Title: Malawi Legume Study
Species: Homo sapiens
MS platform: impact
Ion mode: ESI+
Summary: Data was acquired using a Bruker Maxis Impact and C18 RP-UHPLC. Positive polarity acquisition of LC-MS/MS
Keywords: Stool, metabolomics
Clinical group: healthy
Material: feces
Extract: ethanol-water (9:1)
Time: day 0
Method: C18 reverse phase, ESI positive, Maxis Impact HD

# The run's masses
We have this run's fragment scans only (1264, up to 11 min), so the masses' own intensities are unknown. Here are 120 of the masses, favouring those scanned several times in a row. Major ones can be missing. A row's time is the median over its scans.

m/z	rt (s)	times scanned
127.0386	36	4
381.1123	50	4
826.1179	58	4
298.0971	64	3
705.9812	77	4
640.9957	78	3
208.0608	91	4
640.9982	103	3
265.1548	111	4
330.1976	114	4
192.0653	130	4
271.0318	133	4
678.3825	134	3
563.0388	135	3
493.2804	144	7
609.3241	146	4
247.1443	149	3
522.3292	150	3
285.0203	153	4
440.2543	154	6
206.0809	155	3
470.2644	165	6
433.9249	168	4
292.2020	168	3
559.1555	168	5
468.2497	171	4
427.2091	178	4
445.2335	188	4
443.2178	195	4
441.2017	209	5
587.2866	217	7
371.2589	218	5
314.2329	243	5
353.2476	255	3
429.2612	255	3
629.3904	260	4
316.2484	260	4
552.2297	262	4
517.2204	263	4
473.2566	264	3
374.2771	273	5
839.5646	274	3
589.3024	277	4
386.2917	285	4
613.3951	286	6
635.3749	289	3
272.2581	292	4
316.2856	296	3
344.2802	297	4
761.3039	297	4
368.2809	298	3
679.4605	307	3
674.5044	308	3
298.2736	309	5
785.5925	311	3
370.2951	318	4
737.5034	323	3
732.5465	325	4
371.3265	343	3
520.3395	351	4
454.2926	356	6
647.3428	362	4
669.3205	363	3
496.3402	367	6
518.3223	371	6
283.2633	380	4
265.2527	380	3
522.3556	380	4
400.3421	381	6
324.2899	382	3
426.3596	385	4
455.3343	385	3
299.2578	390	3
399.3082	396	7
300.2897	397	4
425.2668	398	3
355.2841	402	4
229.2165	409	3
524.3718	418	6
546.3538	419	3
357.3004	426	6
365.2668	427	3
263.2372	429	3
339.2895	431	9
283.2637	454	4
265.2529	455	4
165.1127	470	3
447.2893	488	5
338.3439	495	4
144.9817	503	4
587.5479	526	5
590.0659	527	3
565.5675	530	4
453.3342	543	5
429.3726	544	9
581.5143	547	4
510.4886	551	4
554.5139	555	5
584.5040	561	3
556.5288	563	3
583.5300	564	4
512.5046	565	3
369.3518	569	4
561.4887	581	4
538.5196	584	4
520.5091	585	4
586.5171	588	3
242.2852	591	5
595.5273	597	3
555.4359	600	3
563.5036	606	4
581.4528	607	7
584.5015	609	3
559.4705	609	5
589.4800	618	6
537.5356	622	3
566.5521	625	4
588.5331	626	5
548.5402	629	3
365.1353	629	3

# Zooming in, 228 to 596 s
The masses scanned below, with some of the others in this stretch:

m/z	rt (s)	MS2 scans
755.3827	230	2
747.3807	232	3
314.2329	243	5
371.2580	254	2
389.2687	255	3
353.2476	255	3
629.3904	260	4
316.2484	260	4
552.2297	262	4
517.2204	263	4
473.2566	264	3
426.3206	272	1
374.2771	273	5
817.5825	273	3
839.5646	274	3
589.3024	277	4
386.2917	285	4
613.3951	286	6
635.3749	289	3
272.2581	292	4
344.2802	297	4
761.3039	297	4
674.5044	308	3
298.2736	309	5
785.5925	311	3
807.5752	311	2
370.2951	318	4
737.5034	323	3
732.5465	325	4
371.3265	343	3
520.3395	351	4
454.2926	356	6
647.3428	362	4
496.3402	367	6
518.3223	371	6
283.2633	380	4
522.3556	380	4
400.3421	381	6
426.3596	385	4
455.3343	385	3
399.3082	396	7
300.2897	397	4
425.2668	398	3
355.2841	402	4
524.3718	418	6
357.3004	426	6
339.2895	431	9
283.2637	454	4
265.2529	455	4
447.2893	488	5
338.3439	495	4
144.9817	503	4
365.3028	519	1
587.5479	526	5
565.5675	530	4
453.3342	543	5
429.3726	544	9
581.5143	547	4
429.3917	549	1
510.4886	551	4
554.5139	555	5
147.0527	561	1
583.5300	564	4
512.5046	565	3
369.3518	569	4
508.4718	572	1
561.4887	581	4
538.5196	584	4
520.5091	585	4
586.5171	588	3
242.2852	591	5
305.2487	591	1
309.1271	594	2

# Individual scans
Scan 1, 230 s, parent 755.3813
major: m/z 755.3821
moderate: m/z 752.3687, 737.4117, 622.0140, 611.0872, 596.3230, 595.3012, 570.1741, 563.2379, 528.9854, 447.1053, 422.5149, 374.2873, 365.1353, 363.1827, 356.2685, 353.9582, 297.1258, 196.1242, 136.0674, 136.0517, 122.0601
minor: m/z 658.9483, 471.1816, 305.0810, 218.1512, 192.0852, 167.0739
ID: Tentative composition C36H60NaO15+. Another ion of the same compound would help confirm this.

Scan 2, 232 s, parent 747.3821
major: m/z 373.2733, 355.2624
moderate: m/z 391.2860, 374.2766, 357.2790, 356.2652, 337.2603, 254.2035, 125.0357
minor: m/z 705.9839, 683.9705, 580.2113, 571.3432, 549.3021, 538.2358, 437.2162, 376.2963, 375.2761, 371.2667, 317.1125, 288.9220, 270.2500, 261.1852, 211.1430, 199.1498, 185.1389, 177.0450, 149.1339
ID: Ion C36H59O16+, likely [M+H]+ of C36H58O16; structure open. Class: Steroids and steroid derivatives.
Chance of each structure for C36H58O16 [M+H]+: CC(CCC(=O)O)C1CCC2C3C(O)CC4CC(OC5OC(C(=O)O)C(OC6OC(CO)C(O)C(O)C6O)C(O)C5O)CCC4(C)C3CC(O)C12C (in silico) (0.09); CC(CCC(=O)O)C1CCC2C3C(O)CC4CC(OC5OC(C(=O)O)C(O)C(OC6OC(CO)C(O)C(O)C6O)C5O)CCC4(C)C3CC(O)C12C (in silico) (0.07); other (0.84)
Annotated peaks: m/z 549.3021 C30H45O9+; m/z 373.2733 C24H37O3+; m/z 357.2790 C24H37O2+; m/z 355.2624 C24H35O2+

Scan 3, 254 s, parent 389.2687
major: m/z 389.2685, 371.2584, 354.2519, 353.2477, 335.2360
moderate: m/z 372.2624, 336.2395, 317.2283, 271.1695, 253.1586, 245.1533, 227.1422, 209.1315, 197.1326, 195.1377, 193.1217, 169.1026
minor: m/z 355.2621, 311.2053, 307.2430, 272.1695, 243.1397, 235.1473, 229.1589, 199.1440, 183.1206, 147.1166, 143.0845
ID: Ion formula C24H37O4+; adduct and structure open. Class: Steroids and steroid derivatives.
Annotated peaks: m/z 389.2685 precursor; m/z 371.2584 C24H35O3+ (loss of H2O); m/z 353.2477 C24H33O2+ (loss of 2 H2O); m/z 335.2360 C24H31O+ (loss of 3 H2O); m/z 307.2430 C23H31+; m/z 271.1695 C18H23O2+; m/z 245.1533 C16H21O2+; m/z 229.1589 C16H21O+; m/z 227.1422 C16H19O+; m/z 209.1315 C16H17+; m/z 197.1326 C15H17+; m/z 195.1377 C12H19O2+; m/z 193.1217 C12H17O2+; m/z 147.1166 C11H15+

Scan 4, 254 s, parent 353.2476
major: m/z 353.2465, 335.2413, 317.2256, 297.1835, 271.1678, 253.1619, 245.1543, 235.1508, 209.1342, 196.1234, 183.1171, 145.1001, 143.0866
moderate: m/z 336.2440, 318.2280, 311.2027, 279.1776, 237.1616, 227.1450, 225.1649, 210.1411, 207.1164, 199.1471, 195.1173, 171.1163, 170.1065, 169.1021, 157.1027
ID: Ion formula C24H33O2+; adduct and structure open. Class: Steroids and steroid derivatives.
Annotated peaks: m/z 353.2465 precursor; m/z 336.2440 C24H32O+•; m/z 317.2256 C24H29+ (loss of 2 H2O); m/z 297.1835 C20H25O2+ (loss of C4H8); m/z 271.1678 C18H23O2+ (loss of C6H10); m/z 245.1543 C16H21O2+; m/z 210.1411 C16H18+•; m/z 207.1164 C16H15+; m/z 199.1471 C15H19+; m/z 196.1234 C15H16+•; m/z 195.1173 C15H15+; m/z 183.1171 C14H15+; m/z 171.1163 C13H15+; m/z 145.1001 C11H13+

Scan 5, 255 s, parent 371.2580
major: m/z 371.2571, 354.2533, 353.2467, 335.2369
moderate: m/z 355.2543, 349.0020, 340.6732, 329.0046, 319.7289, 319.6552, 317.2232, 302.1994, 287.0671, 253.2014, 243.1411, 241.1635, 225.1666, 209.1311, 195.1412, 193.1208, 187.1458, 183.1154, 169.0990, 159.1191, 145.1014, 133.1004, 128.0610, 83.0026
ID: Ion formula C24H35O3+; adduct and structure open.
Annotated peaks: m/z 371.2571 precursor; m/z 354.2533 C24H34O2+•; m/z 353.2467 C24H33O2+ (loss of H2O); m/z 335.2369 C24H31O+ (loss of 2 H2O); m/z 209.1311 C16H17+; m/z 145.1014 C11H13+; m/z 133.1004 C10H13+; m/z 128.0610 C10H8+•

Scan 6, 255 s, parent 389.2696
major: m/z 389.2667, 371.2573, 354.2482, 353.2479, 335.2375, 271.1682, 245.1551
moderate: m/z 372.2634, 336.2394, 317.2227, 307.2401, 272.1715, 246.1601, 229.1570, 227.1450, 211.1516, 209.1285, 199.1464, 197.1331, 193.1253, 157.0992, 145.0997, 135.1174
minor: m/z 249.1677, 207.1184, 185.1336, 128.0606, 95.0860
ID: Ion formula C24H37O4+; adduct and structure open. Class: Steroids and steroid derivatives.
Annotated peaks: m/z 389.2667 precursor; m/z 371.2573 C24H35O3+ (loss of H2O); m/z 353.2479 C24H33O2+ (loss of 2 H2O); m/z 335.2375 C24H31O+ (loss of 3 H2O); m/z 307.2401 C23H31+; m/z 271.1682 C18H23O2+; m/z 197.1331 C15H17+; m/z 135.1174 C10H15+; m/z 95.0860 C7H11+

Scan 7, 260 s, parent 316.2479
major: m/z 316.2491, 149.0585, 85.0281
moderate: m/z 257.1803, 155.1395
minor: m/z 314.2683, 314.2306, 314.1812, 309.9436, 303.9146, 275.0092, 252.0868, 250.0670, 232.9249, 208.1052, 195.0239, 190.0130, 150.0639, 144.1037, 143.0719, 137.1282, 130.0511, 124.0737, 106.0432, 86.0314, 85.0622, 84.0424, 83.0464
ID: Ion formula C17H34NO4+; adduct and structure open. Class: Fatty Acyls.
Annotated peaks: m/z 316.2491 precursor; m/z 149.0585 C9H9O2+; m/z 85.0281 C4H5O2+

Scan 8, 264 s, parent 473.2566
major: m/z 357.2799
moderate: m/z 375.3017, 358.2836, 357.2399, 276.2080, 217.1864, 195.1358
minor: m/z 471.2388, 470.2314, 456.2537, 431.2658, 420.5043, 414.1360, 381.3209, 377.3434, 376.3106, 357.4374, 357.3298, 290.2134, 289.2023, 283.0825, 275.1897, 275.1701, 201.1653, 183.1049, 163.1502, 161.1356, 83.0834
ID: Ion C24H41O7S+, likely [M+H]+ of C24H40O7S; structure open. Class: Steroids and steroid derivatives.
Annotated peaks: m/z 357.2799 C21H41O2S+

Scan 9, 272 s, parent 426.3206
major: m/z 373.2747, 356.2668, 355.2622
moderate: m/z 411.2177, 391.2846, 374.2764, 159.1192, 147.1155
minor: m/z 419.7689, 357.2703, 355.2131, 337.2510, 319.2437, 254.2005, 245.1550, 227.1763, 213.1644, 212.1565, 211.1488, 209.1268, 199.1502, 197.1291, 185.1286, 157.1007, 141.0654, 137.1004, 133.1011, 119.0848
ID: Neutral formula C24H40O5 ([M+NH4]+); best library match cholic acid, SMILES CC(CCC(=O)O)C1CCC2C3C(O)CC4CC(O)CCC4(C)C3CC(O)C12C. Compound class: Lipids and lipid-like molecules / Steroids and steroid derivatives.
Annotated peaks: m/z 391.2846 C24H39O4+ (loss of H2O + NH3); m/z 373.2747 C24H37O3+ (loss of 2 H2O + NH3); m/z 355.2622 C24H35O2+; m/z 337.2510 C24H33O+; m/z 213.1644 C16H21+; m/z 157.1007 C12H13+; m/z 133.1011 C10H13+; m/z 119.0848 C9H11+

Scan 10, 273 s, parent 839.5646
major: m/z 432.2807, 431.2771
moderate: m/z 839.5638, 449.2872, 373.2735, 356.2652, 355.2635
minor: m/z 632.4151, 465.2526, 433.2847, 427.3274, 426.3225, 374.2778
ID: Elutes with scan 9, and the two masses fit one molecule, C24H40O5, as [M+NH4]+ there and [2M+Na]+ here. The ion is then C48H80NaO10+.
Annotated peaks: m/z 839.5638 precursor; m/z 373.2735 C24H37O3+; m/z 355.2635 C24H35O2+

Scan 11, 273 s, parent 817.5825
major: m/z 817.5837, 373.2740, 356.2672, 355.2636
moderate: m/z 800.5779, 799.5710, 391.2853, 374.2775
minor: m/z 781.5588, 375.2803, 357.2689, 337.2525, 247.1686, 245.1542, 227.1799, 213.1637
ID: Comes out with scan 9, and together they fit one molecule, C24H40O5, as [M+NH4]+ there and [2M+H]+ here. That would make the ion C48H81O10+.
Annotated peaks: m/z 817.5837 precursor; m/z 799.5710 C48H79O9+ (loss of H2O); m/z 391.2853 C24H39O4+; m/z 373.2740 C24H37O3+; m/z 355.2636 C24H35O2+; m/z 337.2525 C24H33O+; m/z 213.1637 C16H21+

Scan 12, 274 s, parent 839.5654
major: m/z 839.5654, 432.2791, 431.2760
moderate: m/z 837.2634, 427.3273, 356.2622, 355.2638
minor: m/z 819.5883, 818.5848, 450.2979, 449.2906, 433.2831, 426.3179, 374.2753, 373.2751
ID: Elutes with scan 9, and the two masses fit one molecule, C24H40O5, as [M+NH4]+ there and [2M+Na]+ here. The ion is then C48H80NaO10+.
Annotated peaks: m/z 839.5654 precursor; m/z 449.2906 C26H41O6+; m/z 431.2760 C24H40NaO5+; m/z 373.2751 C24H37O3+; m/z 355.2638 C24H35O2+

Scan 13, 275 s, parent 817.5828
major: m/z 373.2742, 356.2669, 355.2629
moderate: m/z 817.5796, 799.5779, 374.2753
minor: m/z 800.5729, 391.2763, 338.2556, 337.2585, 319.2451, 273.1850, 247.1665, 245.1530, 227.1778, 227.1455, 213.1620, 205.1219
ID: Elutes with scan 9, and together they fit one molecule, C24H40O5, as [M+NH4]+ there and [2M+H]+ here. That would make the ion C48H81O10+.
Annotated peaks: m/z 817.5796 precursor; m/z 373.2742 C24H37O3+; m/z 355.2629 C24H35O2+

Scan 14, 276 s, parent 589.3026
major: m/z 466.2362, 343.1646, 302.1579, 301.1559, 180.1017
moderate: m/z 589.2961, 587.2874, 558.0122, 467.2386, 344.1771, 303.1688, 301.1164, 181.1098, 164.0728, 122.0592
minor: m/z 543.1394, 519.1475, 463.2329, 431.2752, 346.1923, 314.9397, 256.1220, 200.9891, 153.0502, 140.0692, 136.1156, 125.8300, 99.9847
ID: Ion C33H41N4O6+, likely [M+H]+ of C33H40N4O6; structure open. Class: Tetrapyrroles and derivatives.
Chance of each structure for C33H40N4O6 [M+H]+: C=CC1=C(C)C(Cc2[nH]c(Cc3[nH]c(CC4NC(=O)C(C)=C4C=C)c(C)c3CCC(=O)O)c(CCC(=O)O)c2C)NC1=O (0.23); CCC1=C(C)C(=O)NC1=Cc1[nH]c(Cc2[nH]c(C=C3NC(=O)C(C)=C3CC)c(C)c2CCC(=O)O)c(CCC(=O)O)c1C (0.03); C=CC1=C(C)C(Cc2[nH]c(Cc3[nH]c(CC4NC(=O)C(C=C)=C4C)c(C)c3CCC(=O)O)c(CCC(=O)O)c2C)NC1=O (in silico) (0.03); other (0.71)
Annotated peaks: m/z 589.2961 precursor; m/z 466.2362 C31H32NO3+; m/z 343.1646 C19H23N2O4+; m/z 303.1688 C17H23N2O3+; m/z 301.1559 C20H19N3+•; m/z 301.1164 C16H17N2O4+; m/z 180.1017 C10H14NO2+; m/z 122.0592 C7H8NO+

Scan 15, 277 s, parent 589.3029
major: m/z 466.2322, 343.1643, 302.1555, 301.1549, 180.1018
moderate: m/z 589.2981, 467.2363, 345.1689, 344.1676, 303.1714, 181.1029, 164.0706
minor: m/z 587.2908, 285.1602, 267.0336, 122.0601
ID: Ion C33H41N4O6+, likely [M+H]+ of C33H40N4O6; structure open. Class: Tetrapyrroles and derivatives.
Chance of each structure for C33H40N4O6 [M+H]+: C=CC1=C(C)C(Cc2[nH]c(Cc3[nH]c(CC4NC(=O)C(C)=C4C=C)c(C)c3CCC(=O)O)c(CCC(=O)O)c2C)NC1=O (0.40); C=CC1=C(C)C(Cc2[nH]c(Cc3[nH]c(CC4NC(=O)C(C=C)=C4C)c(C)c3CCC(=O)O)c(CCC(=O)O)c2C)NC1=O (in silico) (0.03); other (0.57)
Annotated peaks: m/z 466.2322 C26H32N3O5+; m/z 343.1643 C19H23N2O4+; m/z 303.1714 C17H23N2O3+; m/z 301.1549 C17H21N2O3+; m/z 285.1602 C17H21N2O2+; m/z 180.1018 C10H14NO2+; m/z 164.0706 C9H10NO2+; m/z 122.0601 C7H8NO+

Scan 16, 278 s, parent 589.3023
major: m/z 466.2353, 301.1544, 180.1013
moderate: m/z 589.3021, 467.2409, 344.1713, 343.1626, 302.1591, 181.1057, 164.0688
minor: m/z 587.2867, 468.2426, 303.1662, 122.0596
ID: Ion C33H41N4O6+, likely [M+H]+ of C33H40N4O6; structure open. Class: Tetrapyrroles and derivatives.
Chance of each structure for C33H40N4O6 [M+H]+: C=CC1=C(C)C(Cc2[nH]c(Cc3[nH]c(CC4NC(=O)C(C)=C4C=C)c(C)c3CCC(=O)O)c(CCC(=O)O)c2C)NC1=O (0.40); C=CC1=C(C)C(Cc2[nH]c(Cc3[nH]c(CC4NC(=O)C(C=C)=C4C)c(C)c3CCC(=O)O)c(CCC(=O)O)c2C)NC1=O (in silico) (0.03); other (0.57)
Annotated peaks: m/z 589.3021 precursor; m/z 343.1626 C14H23N4O6+; m/z 303.1662 C12H23N4O5+; m/z 301.1544 C17H21N2O3+; m/z 180.1013 C10H14NO2+

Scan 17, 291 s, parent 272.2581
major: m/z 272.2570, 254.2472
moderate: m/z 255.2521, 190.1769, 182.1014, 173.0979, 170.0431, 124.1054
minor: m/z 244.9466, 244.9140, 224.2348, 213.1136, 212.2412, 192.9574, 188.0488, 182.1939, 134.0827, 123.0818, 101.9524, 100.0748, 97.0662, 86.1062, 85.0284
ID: Ion formula C16H34NO2+; adduct and structure open.
Annotated peaks: m/z 272.2570 precursor; m/z 254.2472 C16H32NO+ (loss of H2O); m/z 100.0748 C5H10NO+; m/z 85.0284 C4H5O2+

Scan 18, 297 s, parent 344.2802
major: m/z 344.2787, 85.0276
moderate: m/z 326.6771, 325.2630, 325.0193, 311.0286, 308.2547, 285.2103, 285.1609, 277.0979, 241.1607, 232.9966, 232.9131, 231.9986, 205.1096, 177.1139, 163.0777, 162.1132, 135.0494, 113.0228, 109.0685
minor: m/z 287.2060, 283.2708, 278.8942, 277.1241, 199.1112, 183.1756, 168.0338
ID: Ion formula C19H38NO4+; adduct and structure open. Class: Fatty Acyls.
Annotated peaks: m/z 344.2787 precursor; m/z 162.1132 C7H16NO3+; m/z 113.0228 C5H5O3+; m/z 85.0276 C4H5O2+

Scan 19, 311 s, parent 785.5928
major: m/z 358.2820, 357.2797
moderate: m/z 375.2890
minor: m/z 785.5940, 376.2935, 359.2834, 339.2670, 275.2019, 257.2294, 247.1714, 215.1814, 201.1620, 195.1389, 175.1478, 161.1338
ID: Ion formula C48H81O8+; adduct and structure open. Class: Steroids and steroid derivatives.
Annotated peaks: m/z 785.5940 precursor; m/z 375.2890 C24H39O3+; m/z 357.2797 C24H37O2+

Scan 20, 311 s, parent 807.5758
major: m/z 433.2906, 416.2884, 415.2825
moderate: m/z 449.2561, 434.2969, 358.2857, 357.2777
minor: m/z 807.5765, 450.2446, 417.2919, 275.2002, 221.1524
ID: Ion formula C48H80NaO8+; adduct and structure open. Class: Steroids and steroid derivatives.

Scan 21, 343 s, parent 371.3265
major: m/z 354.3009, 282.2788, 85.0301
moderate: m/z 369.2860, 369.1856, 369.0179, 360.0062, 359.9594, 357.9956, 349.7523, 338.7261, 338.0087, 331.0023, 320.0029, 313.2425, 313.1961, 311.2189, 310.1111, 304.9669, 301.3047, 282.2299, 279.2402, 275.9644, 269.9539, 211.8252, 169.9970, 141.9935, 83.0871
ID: Ion formula C21H43N2O3+; adduct and structure open.
Annotated peaks: m/z 354.3009 C21H40NO3+ (loss of NH3); m/z 282.2788 C18H36NO+ (loss of C3H7NO2)

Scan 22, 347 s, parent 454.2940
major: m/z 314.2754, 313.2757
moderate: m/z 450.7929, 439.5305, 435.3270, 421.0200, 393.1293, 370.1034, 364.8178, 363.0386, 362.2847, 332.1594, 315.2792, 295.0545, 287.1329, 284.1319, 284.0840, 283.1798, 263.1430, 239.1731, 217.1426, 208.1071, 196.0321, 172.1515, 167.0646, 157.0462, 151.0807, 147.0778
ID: LPE 16:0, C21H44NO7P, [M+H]+; lysophosphatidylethanolamine by its class-specific fragments.
Annotated peaks: m/z 217.1426 C11H21O4+

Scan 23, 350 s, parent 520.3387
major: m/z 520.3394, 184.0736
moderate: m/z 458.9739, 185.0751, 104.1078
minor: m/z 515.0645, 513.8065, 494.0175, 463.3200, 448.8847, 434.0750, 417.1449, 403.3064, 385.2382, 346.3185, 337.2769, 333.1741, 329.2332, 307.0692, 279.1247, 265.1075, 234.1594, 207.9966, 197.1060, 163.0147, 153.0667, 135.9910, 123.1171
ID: [M+H]+ of LPC 18:2, C26H50NO7P (rule-based lipid annotation).
Annotated peaks: m/z 520.3394 precursor; m/z 463.3200 C24H48O6P+ (loss of C2H3NO); m/z 184.0736 C5H15NO4P+; m/z 163.0147 C5H8O4P+; m/z 153.0667 C5H14O3P+; m/z 123.1171 C9H15+; m/z 104.1078 C5H14NO+

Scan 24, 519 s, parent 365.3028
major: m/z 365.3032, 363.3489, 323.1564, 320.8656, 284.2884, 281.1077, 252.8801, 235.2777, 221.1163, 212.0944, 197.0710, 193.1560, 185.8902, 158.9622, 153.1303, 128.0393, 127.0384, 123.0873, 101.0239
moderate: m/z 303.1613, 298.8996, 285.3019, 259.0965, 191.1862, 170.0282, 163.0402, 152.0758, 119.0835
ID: Tentative composition C23H41O3+. This scan alone may not settle the call.

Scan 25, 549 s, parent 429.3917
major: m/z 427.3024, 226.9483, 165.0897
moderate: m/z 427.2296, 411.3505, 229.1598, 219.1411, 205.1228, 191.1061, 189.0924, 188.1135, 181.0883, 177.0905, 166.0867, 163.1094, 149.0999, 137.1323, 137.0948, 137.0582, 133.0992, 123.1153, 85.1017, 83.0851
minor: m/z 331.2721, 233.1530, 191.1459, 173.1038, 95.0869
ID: Low-mass fragments fit 166.0867 C9H12NO2+, 137.1323 C10H17+, 85.1017 C6H13+, 83.0851 C6H11+.

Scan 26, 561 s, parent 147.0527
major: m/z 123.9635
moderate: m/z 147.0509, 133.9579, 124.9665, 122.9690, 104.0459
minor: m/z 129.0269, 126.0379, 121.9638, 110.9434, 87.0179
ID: Reads as inorganic or metal-containing ion.

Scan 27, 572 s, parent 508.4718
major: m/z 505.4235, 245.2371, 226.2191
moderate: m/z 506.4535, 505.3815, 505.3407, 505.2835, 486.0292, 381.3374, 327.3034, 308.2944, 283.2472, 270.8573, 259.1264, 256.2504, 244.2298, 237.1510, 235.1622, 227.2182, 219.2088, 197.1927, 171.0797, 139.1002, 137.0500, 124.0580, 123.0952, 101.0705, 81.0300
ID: Tentative composition C32H62NO3+. Some main peaks are unassigned, so the spectrum may be mixed.

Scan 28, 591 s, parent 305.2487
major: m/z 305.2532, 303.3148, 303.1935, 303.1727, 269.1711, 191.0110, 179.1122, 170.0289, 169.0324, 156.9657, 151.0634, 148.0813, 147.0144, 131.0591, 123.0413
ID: Tentative composition C20H33O2+. This scan alone may not settle the call.

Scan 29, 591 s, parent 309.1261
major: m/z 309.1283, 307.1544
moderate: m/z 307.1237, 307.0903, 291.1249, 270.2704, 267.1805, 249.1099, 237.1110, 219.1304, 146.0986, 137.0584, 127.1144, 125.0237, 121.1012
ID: Low-mass fragments fit 125.0237 C6H5O3+, 121.1012 C9H13+.

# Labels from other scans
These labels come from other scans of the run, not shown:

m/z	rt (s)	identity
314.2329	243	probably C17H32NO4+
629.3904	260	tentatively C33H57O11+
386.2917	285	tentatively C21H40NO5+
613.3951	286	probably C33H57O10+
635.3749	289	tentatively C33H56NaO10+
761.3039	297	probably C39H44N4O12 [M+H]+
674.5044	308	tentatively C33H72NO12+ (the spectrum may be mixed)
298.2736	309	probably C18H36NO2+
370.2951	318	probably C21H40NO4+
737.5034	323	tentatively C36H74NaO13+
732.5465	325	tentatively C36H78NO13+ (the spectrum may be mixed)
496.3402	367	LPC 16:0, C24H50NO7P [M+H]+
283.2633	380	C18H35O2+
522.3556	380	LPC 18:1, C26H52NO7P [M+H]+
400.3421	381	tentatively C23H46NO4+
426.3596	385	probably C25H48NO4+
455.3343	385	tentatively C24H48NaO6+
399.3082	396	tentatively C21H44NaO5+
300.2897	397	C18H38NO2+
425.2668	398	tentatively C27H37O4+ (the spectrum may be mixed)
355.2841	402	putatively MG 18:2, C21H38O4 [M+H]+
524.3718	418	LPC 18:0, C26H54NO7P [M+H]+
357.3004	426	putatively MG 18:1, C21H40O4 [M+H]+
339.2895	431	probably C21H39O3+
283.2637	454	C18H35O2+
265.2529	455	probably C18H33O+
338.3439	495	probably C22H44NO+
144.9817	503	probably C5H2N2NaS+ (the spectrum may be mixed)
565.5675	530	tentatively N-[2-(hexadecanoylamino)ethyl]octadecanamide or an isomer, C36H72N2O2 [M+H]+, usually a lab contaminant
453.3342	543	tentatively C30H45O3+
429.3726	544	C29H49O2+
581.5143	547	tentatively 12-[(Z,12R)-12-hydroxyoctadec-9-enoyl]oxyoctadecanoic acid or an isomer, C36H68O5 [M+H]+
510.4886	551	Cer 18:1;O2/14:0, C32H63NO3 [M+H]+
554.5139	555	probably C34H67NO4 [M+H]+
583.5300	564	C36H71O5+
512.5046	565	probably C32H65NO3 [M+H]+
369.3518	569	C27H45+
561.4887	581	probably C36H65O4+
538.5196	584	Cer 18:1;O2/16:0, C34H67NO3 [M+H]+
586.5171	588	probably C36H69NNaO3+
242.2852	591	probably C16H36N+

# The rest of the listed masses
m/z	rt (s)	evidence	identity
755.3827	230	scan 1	tentatively C36H60NaO15+
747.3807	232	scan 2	probably C36H58O16 [M+H]+
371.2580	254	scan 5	C24H35O3+
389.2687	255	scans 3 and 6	C24H37O4+
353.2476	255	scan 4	C24H33O2+
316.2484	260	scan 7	C17H34NO4+
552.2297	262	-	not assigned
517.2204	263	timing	probably [M+2Na-H]+ of the molecule that gives 473.2566 (C24H40O7S)
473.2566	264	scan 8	probably C24H40O7S [M+H]+
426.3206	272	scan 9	putatively cholic acid, C24H40O5 [M+NH4]+
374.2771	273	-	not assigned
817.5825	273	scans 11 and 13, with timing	probably [2M+H]+ of the molecule that gives 426.3206 (putatively cholic acid)
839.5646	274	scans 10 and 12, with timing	probably [2M+Na]+ of the molecule that gives 426.3206 (putatively cholic acid)
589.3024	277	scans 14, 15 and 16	probably C33H40N4O6 [M+H]+
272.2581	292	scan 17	C16H34NO2+
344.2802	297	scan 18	C19H38NO4+
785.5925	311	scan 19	C48H81O8+
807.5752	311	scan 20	C48H80NaO8+
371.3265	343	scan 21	C21H43N2O3+
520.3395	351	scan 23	LPC 18:2, C26H50NO7P [M+H]+
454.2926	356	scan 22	LPE 16:0, C21H44NO7P [M+H]+
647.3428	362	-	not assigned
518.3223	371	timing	probably [M+Na]+ of the molecule that gives 496.3402 (LPC 16:0)
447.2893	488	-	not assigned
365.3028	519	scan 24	tentatively C23H41O3+
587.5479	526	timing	probably [M+Na]+ of the molecule that gives 565.5675 (tentatively N-[2-(hexadecanoylamino)ethyl]octadecanamide or an isomer), usually a lab contaminant
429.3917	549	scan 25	not assigned
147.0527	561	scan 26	probably an inorganic or metal-containing ion
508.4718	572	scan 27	tentatively C32H62NO3+ (the spectrum may be mixed)
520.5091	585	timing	probably [M+H-H2O]+ of the molecule that gives 538.5196 (Cer 18:1;O2/16:0)
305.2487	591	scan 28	tentatively C20H33O2+
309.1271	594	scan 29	not assigned

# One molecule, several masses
- At 264 s, 2 masses probably come from one molecule, C24H40O7S: 473.2566 [M+H]+ and 517.2204 [M+2Na-H]+.
- At 272 s, 3 masses probably come from one molecule, putatively cholic acid (C24H40O5): 426.3206 [M+NH4]+, 817.5825 [2M+H]+ and 839.5646 [2M+Na]+.
- At 367 s, 2 masses probably come from one molecule, LPC 16:0 (C24H50NO7P): 496.3402 [M+H]+ and 518.3223 [M+Na]+.
- At 530 s, 2 masses probably come from one molecule, tentatively N-[2-(hexadecanoylamino)ethyl]octadecanamide or an isomer (C36H72N2O2), usually a lab contaminant: 565.5675 [M+H]+ and 587.5479 [M+Na]+.
- At 584 s, 2 masses probably come from one molecule, Cer 18:1;O2/16:0 (C34H67NO3): 538.5196 [M+H]+ and 520.5091 [M+H-H2O]+.